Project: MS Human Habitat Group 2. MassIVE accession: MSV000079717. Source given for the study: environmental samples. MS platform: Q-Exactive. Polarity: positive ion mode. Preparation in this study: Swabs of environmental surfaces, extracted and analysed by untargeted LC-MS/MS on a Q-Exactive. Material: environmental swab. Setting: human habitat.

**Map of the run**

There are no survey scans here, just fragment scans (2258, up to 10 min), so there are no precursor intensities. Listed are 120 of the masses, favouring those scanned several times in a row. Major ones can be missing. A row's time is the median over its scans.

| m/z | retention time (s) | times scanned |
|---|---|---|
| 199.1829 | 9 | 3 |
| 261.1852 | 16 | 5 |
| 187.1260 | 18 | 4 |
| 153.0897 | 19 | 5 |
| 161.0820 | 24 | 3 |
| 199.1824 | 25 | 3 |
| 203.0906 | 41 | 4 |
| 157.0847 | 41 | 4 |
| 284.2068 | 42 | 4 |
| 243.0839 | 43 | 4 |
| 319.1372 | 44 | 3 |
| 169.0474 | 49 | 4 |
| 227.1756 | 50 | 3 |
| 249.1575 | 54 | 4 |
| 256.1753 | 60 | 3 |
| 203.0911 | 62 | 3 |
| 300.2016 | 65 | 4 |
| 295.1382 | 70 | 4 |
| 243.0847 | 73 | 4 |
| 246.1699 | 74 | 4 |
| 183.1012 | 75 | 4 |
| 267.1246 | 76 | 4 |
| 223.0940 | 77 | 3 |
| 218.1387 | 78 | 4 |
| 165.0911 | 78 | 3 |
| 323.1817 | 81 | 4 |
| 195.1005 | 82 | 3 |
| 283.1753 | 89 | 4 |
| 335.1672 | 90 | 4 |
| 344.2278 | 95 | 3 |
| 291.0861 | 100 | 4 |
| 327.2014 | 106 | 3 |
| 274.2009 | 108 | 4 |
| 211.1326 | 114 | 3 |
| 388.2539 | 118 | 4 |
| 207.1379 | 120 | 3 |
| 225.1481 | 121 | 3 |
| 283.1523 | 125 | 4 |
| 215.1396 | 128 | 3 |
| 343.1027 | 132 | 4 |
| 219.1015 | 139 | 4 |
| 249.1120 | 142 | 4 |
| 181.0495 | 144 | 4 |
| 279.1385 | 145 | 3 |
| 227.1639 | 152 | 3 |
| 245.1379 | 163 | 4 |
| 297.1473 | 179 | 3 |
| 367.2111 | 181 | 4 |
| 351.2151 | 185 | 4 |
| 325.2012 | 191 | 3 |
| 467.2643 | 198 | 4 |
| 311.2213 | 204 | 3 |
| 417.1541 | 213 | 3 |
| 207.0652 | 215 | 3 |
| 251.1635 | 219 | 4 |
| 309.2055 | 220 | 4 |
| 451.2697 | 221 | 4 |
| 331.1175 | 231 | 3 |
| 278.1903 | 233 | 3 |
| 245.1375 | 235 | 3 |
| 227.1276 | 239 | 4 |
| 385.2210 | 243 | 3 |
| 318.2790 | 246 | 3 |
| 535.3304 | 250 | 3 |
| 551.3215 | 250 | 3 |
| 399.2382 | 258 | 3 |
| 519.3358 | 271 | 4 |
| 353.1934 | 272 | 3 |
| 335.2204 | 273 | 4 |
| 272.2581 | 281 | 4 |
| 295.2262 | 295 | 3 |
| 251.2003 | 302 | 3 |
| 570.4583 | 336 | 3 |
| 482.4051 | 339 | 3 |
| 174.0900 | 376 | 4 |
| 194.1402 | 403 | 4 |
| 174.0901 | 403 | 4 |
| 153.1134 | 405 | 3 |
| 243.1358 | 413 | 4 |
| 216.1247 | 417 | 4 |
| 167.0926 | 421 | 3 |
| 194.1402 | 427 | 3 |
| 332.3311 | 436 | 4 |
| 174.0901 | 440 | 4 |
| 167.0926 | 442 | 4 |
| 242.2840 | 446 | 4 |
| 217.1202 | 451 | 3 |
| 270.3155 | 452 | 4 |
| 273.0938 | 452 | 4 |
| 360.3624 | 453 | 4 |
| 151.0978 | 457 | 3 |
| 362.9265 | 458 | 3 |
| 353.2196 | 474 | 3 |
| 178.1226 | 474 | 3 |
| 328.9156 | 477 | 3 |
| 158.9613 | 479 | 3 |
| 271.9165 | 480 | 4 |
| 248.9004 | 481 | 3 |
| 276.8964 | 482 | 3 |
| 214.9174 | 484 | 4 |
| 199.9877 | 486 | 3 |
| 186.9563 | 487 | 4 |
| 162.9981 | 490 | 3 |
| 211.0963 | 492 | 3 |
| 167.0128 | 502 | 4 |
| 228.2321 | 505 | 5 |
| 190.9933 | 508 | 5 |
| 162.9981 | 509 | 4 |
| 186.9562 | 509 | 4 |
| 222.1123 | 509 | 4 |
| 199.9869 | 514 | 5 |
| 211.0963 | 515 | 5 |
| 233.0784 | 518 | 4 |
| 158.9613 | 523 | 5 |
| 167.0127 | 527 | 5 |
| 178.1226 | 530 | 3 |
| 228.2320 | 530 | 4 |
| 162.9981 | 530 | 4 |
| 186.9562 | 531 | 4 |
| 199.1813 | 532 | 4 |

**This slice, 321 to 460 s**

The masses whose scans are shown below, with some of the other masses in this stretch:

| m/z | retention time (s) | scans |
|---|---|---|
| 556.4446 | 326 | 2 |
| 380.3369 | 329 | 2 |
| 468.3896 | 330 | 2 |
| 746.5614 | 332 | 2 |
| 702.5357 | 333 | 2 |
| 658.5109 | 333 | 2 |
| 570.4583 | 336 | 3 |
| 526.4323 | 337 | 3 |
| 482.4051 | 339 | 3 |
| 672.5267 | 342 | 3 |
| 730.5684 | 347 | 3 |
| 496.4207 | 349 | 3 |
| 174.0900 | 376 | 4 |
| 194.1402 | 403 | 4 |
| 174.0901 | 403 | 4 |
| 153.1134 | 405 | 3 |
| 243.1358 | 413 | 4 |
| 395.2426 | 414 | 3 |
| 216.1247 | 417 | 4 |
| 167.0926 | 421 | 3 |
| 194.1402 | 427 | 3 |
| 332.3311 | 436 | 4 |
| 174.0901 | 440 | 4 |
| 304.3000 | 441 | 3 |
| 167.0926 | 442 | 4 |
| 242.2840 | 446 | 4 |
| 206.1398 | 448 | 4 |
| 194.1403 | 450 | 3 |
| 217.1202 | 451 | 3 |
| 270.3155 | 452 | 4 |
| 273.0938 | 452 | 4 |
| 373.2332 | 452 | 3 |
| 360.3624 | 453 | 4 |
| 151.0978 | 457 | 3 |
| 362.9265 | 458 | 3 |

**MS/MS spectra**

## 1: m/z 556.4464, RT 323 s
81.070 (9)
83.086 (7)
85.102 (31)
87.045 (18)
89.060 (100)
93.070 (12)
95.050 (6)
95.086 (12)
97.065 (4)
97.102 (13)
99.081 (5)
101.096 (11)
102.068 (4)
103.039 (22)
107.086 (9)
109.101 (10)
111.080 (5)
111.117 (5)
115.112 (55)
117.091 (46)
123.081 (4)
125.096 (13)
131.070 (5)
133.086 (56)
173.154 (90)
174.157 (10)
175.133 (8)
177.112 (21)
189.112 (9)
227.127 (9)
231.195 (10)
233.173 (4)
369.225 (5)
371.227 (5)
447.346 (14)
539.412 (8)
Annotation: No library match. No formula scored well. Small ions: 111.117 C8H15+, 109.101 C8H13+, 107.086 C8H11+, 103.039 C4H7O3+, 101.096 C6H13O+, 97.102 C7H13+, 95.086 C7H11+, 95.050 C6H7O+, 93.070 C7H9+, 89.060 C4H9O2+, 87.045 C4H7O2+, 85.102 C6H13+, 83.086 C6H11+, 81.070 C6H9+.

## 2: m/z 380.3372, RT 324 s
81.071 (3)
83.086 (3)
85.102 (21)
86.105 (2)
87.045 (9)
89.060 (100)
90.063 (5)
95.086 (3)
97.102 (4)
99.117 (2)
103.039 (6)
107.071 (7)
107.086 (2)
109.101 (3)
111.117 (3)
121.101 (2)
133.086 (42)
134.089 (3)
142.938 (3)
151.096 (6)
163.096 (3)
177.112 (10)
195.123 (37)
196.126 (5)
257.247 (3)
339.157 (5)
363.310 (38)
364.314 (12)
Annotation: [M+NH4]+ of C20H42O5; probably 3,6,9,12-Tetraoxatetracosan-1-ol, CCCCCCCCCCCCOCCOCCOCCOCCO or a near isomer. Class: Organooxygen compounds.
Peak assignments: 363.310 = C20H43O5+ | 195.123 = C8H19O5+ | 151.096 = C6H15O4+ | 107.071 = C4H11O3+ | 103.039 = C4H7O3+ | 87.045 = C4H7O2+ | 85.102 = C6H13+

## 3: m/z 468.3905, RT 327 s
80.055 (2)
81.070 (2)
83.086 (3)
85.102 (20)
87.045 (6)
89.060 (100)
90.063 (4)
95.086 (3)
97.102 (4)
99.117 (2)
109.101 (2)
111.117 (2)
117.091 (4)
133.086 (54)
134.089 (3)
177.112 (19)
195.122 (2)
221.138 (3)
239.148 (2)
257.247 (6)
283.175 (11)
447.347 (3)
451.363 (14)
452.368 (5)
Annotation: Ion C24H54NO7+, likely [M+NH4]+ of C24H50O7; structure open. Class: Organooxygen compounds.
Possible structures for C24H50O7 [M+NH4]+ (probability): Hexaethylene glycol monododecyl ether, CCCCCCCCCCCCOCCOCCOCCOCCOCCOCCO: 0.24 | CCCCCCCCCCC(C)OCCOCCOCCOCCOCCOCCO (in silico): 0.05 | none of these: 0.71
Peak assignments: 451.363 = C24H51O7+ | 283.175 = C12H27O7+ | 257.247 = C16H33O2+ | 117.091 = C6H13O2+ | 87.045 = C4H7O2+ | 85.102 = C6H13+

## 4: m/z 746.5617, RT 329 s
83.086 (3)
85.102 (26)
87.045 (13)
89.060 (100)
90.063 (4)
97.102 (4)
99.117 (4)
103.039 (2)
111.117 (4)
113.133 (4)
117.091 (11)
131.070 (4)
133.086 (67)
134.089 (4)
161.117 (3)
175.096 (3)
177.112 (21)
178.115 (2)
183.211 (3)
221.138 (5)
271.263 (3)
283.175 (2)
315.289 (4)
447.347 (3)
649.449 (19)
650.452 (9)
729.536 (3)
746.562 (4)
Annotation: [M+NH4]+ of C37H76O13; a weak lead is CCCCCCCCCCCCCOCCOCCOCCOCCOCCOCCOCCOCCOCCOCCOCCOCCO or something close to it.
Possible structures for C37H76O13 [M+NH4]+ (probability): CCCCCCCCCCCCCOCCOCCOCCOCCOCCOCCOCCOCCOCCOCCOCCOCCO: 0.37 | CC(C)CCCCCCCCCCOCCOCCOCCOCCOCCOCCOCCOCCOCCOCCOCCOCCO: 0.04 | none of these: 0.59
Peak assignments: 746.562 = C37H80NO13+ precursor | 221.138 = C10H21O5+ | 177.112 = C8H17O4+ | 133.086 = C6H13O3+ | 131.070 = C6H11O3+ | 117.091 = C6H13O2+ | 99.117 = C7H15+ | 97.102 = C7H13+ | 89.060 = C4H9O2+ | 87.045 = C4H7O2+ | 85.102 = C6H13+

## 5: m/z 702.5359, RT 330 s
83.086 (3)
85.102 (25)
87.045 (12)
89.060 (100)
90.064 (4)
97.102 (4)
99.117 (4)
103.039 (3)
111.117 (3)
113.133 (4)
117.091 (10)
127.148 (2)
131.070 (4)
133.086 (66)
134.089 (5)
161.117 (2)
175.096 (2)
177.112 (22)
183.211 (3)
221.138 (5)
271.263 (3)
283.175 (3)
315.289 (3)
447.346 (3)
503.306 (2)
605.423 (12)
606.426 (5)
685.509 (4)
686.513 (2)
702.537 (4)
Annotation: Ion C35H76NO12+, likely [M+NH4]+ of C35H72O12; structure open.
Possible structures for C35H72O12 [M+NH4]+ (probability): CCCCCCCCCCCCCOCCOCCOCCOCCOCCOCCOCCOCCOCCOCCOCCO: 0.47 | CC(C)CCCCCCCCCCOCCOCCOCCOCCOCCOCCOCCOCCOCCOCCOCCO: 0.04 | none of these: 0.49
Peak assignments: 702.537 = C35H76NO12+ precursor | 685.509 = C35H73O12+ | 221.138 = C10H21O5+ | 177.112 = C8H17O4+ | 133.086 = C6H13O3+ | 117.091 = C6H13O2+ | 89.060 = C4H9O2+ | 87.045 = C4H7O2+ | 85.102 = C6H13+

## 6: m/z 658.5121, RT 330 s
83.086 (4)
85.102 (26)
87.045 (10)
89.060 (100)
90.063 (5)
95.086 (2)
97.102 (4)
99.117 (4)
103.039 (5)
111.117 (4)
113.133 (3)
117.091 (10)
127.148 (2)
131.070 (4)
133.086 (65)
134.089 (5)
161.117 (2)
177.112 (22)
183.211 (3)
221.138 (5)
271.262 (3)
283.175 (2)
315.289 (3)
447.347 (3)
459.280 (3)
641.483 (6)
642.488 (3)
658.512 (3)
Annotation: [M+NH4]+ of C33H68O11; a weak lead is C13-Alcohol-10-ethoxylate, CCCCCCCCCCCCCOCCOCCOCCOCCOCCOCCOCCOCCOCCOCCO or something close to it.
Possible structures for C33H68O11 [M+NH4]+ (probability): C13-Alcohol-10-ethoxylate, CCCCCCCCCCCCCOCCOCCOCCOCCOCCOCCOCCOCCOCCOCCO: 0.41 | CC(C)CCCCCCCCCCOCCOCCOCCOCCOCCOCCOCCOCCOCCOCCO: 0.05 | none of these: 0.54
Peak assignments: 658.512 = C33H72NO11+ precursor | 641.483 = C33H69O11+ | 221.138 = C10H21O5+ | 177.112 = C8H17O4+ | 133.086 = C6H13O3+ | 117.091 = C6H13O2+ | 111.117 = C8H15+ | 103.039 = C4H7O3+ | 89.060 = C4H9O2+ | 87.045 = C4H7O2+ | 85.102 = C6H13+

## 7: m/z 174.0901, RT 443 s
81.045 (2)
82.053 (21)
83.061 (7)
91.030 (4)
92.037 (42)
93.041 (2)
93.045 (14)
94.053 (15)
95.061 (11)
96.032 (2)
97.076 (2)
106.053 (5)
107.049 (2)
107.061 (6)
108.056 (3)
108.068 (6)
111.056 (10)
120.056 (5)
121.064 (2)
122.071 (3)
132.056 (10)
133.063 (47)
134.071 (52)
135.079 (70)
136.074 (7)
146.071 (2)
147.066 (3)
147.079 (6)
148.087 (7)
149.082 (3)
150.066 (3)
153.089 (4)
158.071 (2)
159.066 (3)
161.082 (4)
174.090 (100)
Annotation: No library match. No formula scored well. Small ions: 107.061 C6H7N2+.

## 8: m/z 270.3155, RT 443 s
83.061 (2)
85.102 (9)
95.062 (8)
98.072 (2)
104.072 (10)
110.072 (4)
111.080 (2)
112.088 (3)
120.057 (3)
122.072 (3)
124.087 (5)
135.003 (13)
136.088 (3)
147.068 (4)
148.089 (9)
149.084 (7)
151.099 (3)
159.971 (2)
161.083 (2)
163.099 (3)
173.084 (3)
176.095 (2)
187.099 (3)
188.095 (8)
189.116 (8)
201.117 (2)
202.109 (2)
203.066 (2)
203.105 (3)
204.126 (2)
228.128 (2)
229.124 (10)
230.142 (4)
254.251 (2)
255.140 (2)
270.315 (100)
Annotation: Best ion formula, uncertain: C18H40N+. A better scan would help confirm this.

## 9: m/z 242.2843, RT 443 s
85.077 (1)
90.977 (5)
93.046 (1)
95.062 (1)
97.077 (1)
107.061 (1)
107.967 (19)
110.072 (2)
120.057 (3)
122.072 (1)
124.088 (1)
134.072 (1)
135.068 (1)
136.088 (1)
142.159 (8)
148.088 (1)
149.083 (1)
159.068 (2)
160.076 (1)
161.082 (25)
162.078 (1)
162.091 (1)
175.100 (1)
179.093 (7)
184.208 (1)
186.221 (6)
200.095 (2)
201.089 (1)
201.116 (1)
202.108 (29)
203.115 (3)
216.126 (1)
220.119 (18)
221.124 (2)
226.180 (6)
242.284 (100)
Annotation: Best ion formula, uncertain: C16H36N+.

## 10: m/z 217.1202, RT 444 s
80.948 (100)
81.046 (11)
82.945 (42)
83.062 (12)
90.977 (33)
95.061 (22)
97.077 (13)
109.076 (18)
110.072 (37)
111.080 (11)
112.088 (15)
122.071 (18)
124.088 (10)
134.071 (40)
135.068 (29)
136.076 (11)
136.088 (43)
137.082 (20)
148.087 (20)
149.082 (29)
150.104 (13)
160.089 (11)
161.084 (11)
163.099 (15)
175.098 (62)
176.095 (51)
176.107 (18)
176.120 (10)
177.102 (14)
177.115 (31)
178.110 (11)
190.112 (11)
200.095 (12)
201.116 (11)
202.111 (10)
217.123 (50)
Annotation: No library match. No formula scored well. Small ions: 148.087 C8H10N3+, 122.071 C6H8N3+, 109.076 C6H9N2+, 95.061 C5H7N2+, 81.046 C4H5N2+.

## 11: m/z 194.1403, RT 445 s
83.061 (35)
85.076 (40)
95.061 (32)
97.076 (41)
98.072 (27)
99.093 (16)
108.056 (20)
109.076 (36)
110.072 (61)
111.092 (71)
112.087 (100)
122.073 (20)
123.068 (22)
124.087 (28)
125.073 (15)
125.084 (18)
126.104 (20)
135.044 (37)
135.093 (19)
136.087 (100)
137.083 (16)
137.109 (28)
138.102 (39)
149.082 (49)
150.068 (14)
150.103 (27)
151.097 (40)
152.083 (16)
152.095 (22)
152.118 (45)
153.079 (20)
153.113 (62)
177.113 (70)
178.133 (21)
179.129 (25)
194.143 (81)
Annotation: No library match. Formula candidates: C9H16N5+, score 0.90. Top candidate: [M+H]+ of C9H15N5. Under C9H16N5+: fragments: 153.113 C7H13N4+, 152.118 C8H14N3+, 151.097 C7H11N4+, 150.103 C8H12N3+, 149.082 C7H9N4+, 138.102 C7H12N3+, 137.083 C6H9N4+, 136.087 C7H10N3+, 124.087 C6H10N3+, 112.087 C5H10N3+, 111.092 C6H11N2+, 110.072 C5H8N3+, 109.076 C6H9N2+, 108.056 C5H6N3+, 98.072 C4H8N3+, 97.076 C5H9N2+, 95.061 C5H7N2+, 85.076 C4H9N2+, 83.061 C4H7N2+. Mass differences fit NH3 to 177.113, C3H6 to 152.095, C2H7N to 149.082.

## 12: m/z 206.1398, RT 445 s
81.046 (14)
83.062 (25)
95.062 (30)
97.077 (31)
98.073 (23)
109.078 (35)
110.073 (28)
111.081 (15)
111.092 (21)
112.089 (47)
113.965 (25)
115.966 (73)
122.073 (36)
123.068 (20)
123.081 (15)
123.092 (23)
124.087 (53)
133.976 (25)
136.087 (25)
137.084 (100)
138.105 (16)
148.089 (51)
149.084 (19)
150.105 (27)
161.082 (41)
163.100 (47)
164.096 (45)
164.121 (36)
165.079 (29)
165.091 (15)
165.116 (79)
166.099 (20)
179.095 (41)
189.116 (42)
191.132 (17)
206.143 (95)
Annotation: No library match. No formula scored well. Mass differences fit C2H7N to 161.082. Small ions: 111.092 C6H11N2+, 97.077 C5H9N2+.

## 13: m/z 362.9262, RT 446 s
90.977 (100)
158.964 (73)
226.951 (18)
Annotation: Likely salt cluster ion.

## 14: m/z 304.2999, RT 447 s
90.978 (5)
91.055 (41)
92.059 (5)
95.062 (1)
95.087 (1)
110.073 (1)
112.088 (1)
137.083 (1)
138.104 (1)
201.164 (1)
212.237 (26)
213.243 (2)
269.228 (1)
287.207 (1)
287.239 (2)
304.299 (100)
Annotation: [M]+ of C21H38N; probably Benzododecinium, CCCCCCCCCCCC[N+](C)(C)Cc1ccccc1 or a near isomer. Class: Benzene and substituted derivatives. A better scan would help confirm this.
Peak assignments: 304.299 = C21H38N+ precursor | 212.237 = C14H30N+ | 91.055 = C7H7+

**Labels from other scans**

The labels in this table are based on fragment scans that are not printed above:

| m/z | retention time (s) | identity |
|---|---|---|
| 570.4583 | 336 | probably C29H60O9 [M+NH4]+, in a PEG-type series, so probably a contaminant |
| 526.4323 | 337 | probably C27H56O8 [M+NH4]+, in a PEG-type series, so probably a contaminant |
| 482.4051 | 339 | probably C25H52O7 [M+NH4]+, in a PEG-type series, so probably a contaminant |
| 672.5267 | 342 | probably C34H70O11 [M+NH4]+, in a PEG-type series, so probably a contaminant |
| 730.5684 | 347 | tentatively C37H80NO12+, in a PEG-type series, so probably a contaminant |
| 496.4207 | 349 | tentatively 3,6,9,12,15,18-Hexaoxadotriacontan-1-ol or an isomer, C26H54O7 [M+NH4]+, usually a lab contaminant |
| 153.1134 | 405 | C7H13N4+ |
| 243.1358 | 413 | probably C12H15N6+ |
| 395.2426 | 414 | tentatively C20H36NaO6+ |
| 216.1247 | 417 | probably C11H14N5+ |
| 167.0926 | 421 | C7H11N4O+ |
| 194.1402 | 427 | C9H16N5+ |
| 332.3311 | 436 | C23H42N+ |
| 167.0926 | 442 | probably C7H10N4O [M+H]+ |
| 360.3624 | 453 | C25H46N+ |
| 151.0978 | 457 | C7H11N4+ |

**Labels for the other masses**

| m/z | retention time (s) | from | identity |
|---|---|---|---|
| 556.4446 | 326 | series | likely an ethoxylated polymer, in a series 44.026 Da apart in neutral mass |
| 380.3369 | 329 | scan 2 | likely 3,6,9,12-Tetraoxatetracosan-1-ol or an isomer, C20H42O5 [M+NH4]+, usually a lab contaminant |
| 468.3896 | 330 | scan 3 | probably C24H50O7 [M+NH4]+, in a PEG-type series, so probably a contaminant |
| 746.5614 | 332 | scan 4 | tentatively CCCCCCCCCCCCCOCCOCCOCCOCCOCCOCCOCCOCCOCCOCCOCCOCCO or an isomer, C37H76O13 [M+NH4]+, usually a lab contaminant |
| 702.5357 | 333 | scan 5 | probably C35H72O12 [M+NH4]+ |
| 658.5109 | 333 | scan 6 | tentatively C13-Alcohol-10-ethoxylate or an isomer, C33H68O11 [M+NH4]+, usually a lab contaminant |
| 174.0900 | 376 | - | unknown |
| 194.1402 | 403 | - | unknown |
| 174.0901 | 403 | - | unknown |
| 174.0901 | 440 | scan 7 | unknown |
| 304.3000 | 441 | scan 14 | likely Benzododecinium or an isomer, C21H38N [M]+, usually a lab contaminant |
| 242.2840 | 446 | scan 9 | tentatively C16H36N+ |
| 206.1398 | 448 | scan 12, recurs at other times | unknown (perhaps background, or a peak's tail) |
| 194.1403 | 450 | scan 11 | unknown |
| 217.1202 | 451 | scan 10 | unknown |
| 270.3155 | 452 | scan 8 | tentatively C18H40N+ |
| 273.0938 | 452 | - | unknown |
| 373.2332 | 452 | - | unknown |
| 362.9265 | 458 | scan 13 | probably a salt cluster ion |